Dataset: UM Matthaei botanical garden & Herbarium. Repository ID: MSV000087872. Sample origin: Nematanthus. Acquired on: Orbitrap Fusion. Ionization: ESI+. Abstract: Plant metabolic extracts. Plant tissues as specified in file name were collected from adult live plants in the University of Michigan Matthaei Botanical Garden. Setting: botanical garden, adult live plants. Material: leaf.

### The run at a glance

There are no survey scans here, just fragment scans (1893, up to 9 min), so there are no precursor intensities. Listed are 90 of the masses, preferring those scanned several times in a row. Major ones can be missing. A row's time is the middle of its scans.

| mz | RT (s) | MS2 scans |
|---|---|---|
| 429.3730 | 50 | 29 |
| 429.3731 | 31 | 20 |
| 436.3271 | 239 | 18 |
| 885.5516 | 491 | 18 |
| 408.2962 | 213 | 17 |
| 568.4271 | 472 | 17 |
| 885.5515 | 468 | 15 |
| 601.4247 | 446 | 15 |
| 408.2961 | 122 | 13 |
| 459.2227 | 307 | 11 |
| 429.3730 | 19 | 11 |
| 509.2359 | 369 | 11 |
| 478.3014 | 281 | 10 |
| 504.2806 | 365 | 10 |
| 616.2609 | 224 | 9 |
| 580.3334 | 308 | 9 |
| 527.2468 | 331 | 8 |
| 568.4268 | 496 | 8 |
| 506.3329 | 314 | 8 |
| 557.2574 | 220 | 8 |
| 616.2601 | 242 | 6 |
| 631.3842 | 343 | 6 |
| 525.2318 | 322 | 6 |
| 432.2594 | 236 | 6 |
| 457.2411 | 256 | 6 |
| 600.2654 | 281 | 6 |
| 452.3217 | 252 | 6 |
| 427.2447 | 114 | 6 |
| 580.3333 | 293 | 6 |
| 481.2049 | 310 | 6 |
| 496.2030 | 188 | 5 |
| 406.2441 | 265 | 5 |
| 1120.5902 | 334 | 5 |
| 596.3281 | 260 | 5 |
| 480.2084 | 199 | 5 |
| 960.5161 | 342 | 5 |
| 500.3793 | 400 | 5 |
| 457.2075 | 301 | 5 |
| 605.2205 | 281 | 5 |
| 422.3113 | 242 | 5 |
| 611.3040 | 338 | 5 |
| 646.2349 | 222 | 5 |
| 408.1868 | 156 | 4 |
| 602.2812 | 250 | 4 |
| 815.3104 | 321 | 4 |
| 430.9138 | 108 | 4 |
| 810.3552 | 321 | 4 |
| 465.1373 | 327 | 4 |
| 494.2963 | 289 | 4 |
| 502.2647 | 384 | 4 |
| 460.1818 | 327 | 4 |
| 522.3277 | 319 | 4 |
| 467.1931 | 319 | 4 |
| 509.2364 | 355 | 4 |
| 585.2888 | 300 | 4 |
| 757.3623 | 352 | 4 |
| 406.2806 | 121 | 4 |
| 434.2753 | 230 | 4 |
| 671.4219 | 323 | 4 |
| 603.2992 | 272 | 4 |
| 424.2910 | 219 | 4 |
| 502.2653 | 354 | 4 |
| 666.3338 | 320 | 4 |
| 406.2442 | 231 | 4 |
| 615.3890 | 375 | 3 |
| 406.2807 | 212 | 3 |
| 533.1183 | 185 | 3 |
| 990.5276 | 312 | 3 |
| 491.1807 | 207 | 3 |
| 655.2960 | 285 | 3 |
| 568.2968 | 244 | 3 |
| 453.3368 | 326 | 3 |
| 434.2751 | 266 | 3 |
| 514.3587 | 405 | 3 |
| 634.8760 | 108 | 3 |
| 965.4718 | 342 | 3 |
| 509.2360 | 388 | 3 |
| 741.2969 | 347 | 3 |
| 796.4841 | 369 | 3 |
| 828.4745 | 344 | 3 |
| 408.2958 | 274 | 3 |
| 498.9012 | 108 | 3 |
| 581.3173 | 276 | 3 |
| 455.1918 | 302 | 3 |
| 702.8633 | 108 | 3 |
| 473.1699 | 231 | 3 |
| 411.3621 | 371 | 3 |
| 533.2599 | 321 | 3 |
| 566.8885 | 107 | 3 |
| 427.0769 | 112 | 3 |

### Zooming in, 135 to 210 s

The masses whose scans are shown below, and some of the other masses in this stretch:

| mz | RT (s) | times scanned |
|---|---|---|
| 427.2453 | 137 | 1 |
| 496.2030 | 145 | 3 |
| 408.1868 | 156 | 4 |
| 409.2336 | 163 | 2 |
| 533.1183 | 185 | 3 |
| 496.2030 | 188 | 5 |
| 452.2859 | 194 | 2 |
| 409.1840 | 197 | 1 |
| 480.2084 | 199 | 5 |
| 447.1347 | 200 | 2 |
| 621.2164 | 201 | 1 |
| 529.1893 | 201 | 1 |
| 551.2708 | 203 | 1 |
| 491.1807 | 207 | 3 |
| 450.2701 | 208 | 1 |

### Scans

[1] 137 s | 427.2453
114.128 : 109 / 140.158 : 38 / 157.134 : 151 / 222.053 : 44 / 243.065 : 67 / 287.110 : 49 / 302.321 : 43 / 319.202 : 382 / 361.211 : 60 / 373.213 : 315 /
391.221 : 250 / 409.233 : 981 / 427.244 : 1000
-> Losses from the precursor: 3 H2O to 373.213. By mass alone: 157.134 C8H17N2O+, 114.128 C7H16N+. Tentative formulas, best first: C21H35N2O7+ 0.32.

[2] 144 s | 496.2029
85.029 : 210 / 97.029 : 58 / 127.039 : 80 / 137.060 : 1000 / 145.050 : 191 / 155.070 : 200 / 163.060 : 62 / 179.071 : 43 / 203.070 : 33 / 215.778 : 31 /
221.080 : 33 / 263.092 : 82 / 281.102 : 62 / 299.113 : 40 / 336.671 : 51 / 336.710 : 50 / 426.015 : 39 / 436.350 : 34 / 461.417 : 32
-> Assigned product ions: 155.070 C8H11O3+, 137.060 C8H9O2+, 85.029 C4H5O2+. Likely formula C20H30O13 ([M+NH4]+, ion C20H34NO13+).

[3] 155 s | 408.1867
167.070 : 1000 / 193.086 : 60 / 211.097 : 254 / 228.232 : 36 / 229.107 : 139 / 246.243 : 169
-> Assigned product ions: 229.107 C11H17O5+, 211.097 C11H15O4+, 167.070 C9H11O3+. [M+NH4]+ of C17H26O10; a weak lead is COc1cc(CC(O)CO)cc(OC)c1OC1OC(CO)C(O)C(O)C1O or something close to it.
Possible structures for C17H26O10 [M+NH4]+ (probability):
0.41 COc1cc(CC(O)CO)cc(OC)c1OC1OC(CO)C(O)C(O)C1O
0.10 Todatriol glucoside, COc1cc(CC(O)COC2OC(CO)C(O)C(O)C2O)cc(O)c1OC
0.06 COc1cc(CC(O)COC2OC(CO)C(O)C(O)C2O)cc(OC)c1O
0.43 none of these

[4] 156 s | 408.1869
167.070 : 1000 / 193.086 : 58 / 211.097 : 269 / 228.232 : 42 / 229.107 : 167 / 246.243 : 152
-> Peaks explained: 229.107 C11H17O5+, 211.097 C11H15O4+, 193.086 C11H13O3+, 167.070 C9H11O3+. [M+NH4]+ of C17H26O10; a weak lead is COc1cc(CC(O)CO)cc(OC)c1OC1OC(CO)C(O)C(O)C1O or something close to it.
Possible structures for C17H26O10 [M+NH4]+ (probability):
0.41 COc1cc(CC(O)CO)cc(OC)c1OC1OC(CO)C(O)C(O)C1O
0.10 Todatriol glucoside, COc1cc(CC(O)COC2OC(CO)C(O)C(O)C2O)cc(O)c1OC
0.06 COc1cc(CC(O)COC2OC(CO)C(O)C(O)C2O)cc(OC)c1O
0.43 none of these

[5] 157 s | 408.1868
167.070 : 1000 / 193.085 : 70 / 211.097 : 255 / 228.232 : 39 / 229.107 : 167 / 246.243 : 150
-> Assigned product ions: 211.097 C11H15O4+, 167.070 C9H11O3+. [M+NH4]+ of C17H26O10; a weak lead is COc1cc(CC(O)CO)cc(OC)c1OC1OC(CO)C(O)C(O)C1O or something close to it.
Possible structures for C17H26O10 [M+NH4]+ (probability):
0.41 COc1cc(CC(O)CO)cc(OC)c1OC1OC(CO)C(O)C(O)C1O
0.10 Todatriol glucoside, COc1cc(CC(O)COC2OC(CO)C(O)C(O)C2O)cc(O)c1OC
0.06 COc1cc(CC(O)COC2OC(CO)C(O)C(O)C2O)cc(OC)c1O
0.43 none of these

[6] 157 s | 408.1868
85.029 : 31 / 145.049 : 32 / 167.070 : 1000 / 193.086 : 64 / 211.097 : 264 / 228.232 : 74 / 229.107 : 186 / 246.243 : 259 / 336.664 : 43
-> Assigned product ions: 229.107 C11H17O5+, 211.097 C11H15O4+, 193.086 C11H13O3+, 167.070 C9H11O3+. [M+NH4]+ of C17H26O10; a weak lead is COc1cc(CC(O)CO)cc(OC)c1OC1OC(CO)C(O)C(O)C1O or something close to it.
Possible structures for C17H26O10 [M+NH4]+ (probability):
0.40 COc1cc(CC(O)CO)cc(OC)c1OC1OC(CO)C(O)C(O)C1O
0.10 Todatriol glucoside, COc1cc(CC(O)COC2OC(CO)C(O)C(O)C2O)cc(O)c1OC
0.06 COc1cc(CC(O)COC2OC(CO)C(O)C(O)C2O)cc(OC)c1O
0.44 none of these

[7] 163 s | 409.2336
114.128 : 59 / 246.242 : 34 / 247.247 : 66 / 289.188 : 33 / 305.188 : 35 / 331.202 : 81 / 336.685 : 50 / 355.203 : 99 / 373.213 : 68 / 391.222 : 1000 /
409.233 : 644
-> Losses from the precursor: H2O to 391.222. Assigned product ions: 391.222 C21H31N2O5+, 355.203 C21H27N2O3+. Likely formula C21H32N2O6 ([M+H]+, ion C21H33N2O6+).
Possible structures for C21H32N2O6 [M+H]+ (probability):
0.12 O=C1OCC(c2ccccc2)N1CCCCCCN1CC(O)C(O)C(O)C1CO
0.88 none of these

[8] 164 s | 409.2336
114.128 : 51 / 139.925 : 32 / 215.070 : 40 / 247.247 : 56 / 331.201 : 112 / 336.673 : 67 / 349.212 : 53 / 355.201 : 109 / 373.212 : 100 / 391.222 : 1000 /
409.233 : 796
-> Losses from the precursor: H2O to 391.222, 2 H2O to 373.212, 3 H2O to 355.201. Assigned ions: 391.222 C21H31N2O5+, 355.201 C21H27N2O3+, 331.201 C19H27N2O3+. Likely formula C21H32N2O6 ([M+H]+, ion C21H33N2O6+).
Possible structures for C21H32N2O6 [M+H]+ (probability):
0.12 O=C1OCC(c2ccccc2)N1CCCCCCN1CC(O)C(O)C(O)C1CO
0.88 none of these

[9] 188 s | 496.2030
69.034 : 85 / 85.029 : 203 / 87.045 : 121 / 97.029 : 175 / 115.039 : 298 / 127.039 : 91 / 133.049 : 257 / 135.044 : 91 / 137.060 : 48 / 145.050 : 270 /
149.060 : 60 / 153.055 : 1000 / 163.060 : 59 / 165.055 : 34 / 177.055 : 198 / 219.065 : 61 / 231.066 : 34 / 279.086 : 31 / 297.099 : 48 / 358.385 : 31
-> Assigned ions: 153.055 C8H9O3+, 115.039 C5H7O3+. Likely formula C20H30O13 ([M+NH4]+, ion C20H34NO13+). Likely class: Benzene and substituted derivatives.
Possible structures for C20H30O13 [M+NH4]+ (probability):
0.16 COC(COC1OC(COC2OCC(O)(CO)C2O)C(O)C(O)C1O)c1ccc(O)c(O)c1 (in silico)
0.04 COC(COC1OC(CO)C(O)C(O)C1OC1OCC(O)(CO)C1O)c1ccc(O)c(O)c1 (in silico)
0.80 none of these

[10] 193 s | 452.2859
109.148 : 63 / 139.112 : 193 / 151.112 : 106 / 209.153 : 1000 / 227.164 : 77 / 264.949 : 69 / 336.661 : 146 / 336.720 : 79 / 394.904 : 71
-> Likely formula C21H38O9 ([M+NH4]+, ion C21H42NO9+). A better scan would help confirm this.

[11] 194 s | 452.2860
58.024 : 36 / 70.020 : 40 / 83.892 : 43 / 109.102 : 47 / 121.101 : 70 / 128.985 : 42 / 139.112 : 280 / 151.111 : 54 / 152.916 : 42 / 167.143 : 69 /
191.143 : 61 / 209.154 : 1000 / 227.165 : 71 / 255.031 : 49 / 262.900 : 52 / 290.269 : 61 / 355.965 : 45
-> Likely formula C21H38O9 ([M+NH4]+, ion C21H42NO9+). A better scan would help confirm this.

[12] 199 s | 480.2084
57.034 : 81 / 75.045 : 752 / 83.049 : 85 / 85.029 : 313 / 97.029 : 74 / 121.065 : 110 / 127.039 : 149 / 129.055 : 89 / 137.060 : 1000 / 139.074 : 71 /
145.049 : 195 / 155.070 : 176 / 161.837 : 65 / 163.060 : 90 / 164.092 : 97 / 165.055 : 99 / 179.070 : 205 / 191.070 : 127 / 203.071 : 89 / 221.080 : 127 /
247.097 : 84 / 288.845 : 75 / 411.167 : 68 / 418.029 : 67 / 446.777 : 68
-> Assigned product ions: 137.060 C8H9O2+, 85.029 C4H5O2+, 75.045 C3H7O2+. [M+NH4]+ of C20H30O12; a weak lead is Verbasoside, CC1OC(OC2C(O)C(CO)OC(OCCc3ccc(O)c(O)c3)C2O)C(O)C(O)C1O or something close to it.

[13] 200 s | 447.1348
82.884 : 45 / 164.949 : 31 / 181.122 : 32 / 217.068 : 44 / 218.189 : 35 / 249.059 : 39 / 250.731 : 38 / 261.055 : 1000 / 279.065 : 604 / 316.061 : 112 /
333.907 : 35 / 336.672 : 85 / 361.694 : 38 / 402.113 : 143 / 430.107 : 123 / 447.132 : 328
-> Losses from the precursor: NH3 to 430.107, CH3NO to 402.113. Tentative formulas, best first: C28H19N2O4+ 0.55; C20H23N4O6S+ 0.17; C23H24N2NaO4S+ 0.11. If C28H19N2O4+: peaks explained: 430.107 C28H16NO4+, 402.113 C27H16NO3+, 279.065 C17H11O4+, 261.055 C17H9O3+.

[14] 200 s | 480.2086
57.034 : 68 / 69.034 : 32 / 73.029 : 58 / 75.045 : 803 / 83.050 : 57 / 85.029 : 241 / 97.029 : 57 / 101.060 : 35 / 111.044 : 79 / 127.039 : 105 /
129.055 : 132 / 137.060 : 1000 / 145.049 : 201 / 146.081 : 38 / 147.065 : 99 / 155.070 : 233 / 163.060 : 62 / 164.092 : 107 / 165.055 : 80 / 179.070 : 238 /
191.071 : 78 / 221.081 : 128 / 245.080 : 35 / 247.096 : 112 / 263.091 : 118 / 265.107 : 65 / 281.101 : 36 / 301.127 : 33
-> Assigned product ions: 179.070 C10H11O3+, 137.060 C8H9O2+, 85.029 C4H5O2+, 75.045 C3H7O2+. [M+NH4]+ of C20H30O12; a weak lead is Verbasoside, CC1OC(OC2C(O)C(CO)OC(OCCc3ccc(O)c(O)c3)C2O)C(O)C(O)C1O or something close to it.

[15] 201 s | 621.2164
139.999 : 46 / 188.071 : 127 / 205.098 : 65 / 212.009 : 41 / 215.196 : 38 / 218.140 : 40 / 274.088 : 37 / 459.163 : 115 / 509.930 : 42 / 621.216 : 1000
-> Losses from the precursor: C6H10O5 to 459.163. The ion is C28H38NaO14+. A better scan would help confirm this.

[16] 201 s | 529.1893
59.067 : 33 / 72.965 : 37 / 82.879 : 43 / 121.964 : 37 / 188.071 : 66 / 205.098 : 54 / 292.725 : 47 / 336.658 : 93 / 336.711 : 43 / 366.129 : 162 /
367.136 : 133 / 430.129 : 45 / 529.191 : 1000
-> Losses from the precursor: C6H10O5 to 367.136. Best ion formula, uncertain: C22H34NaO13+.

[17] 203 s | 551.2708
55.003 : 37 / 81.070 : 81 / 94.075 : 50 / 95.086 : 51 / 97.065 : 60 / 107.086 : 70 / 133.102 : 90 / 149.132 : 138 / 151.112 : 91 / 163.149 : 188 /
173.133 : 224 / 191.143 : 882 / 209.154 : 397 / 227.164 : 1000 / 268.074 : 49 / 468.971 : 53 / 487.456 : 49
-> Likely formula C25H42O13 ([M+H]+, ion C25H43O13+).

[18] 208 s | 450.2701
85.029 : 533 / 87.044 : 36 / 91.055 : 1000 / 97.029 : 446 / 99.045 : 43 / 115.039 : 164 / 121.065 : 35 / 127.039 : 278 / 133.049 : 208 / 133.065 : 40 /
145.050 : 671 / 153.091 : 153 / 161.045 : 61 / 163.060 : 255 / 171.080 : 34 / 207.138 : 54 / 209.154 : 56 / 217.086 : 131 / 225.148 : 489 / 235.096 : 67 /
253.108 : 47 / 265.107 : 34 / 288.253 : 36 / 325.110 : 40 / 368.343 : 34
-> Likely formula C21H36O9 ([M+NH4]+, ion C21H40NO9+). A better scan would help confirm this.

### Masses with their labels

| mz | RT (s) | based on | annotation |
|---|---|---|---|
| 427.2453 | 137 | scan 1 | unknown |
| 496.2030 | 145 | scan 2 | probably C20H30O13 [M+NH4]+ |
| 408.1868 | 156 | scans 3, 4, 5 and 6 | tentatively COc1cc(CC(O)CO)cc(OC)c1OC1OC(CO)C(O)C(O)C1O or an isomer, C17H26O10 [M+NH4]+ |
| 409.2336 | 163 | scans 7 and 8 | probably C21H32N2O6 [M+H]+ |
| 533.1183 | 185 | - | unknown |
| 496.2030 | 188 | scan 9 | probably C20H30O13 [M+NH4]+ |
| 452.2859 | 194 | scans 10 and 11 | probably C21H38O9 [M+NH4]+ |
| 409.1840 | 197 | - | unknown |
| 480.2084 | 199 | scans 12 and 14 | tentatively Verbasoside or an isomer, C20H30O12 [M+NH4]+ |
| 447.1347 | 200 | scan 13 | unknown |
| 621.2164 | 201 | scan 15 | probably C28H38NaO14+ |
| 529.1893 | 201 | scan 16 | tentatively C22H34NaO13+ |
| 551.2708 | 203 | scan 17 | probably C25H42O13 [M+H]+ |
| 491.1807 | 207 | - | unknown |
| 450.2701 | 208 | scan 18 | probably C21H36O9 [M+NH4]+ |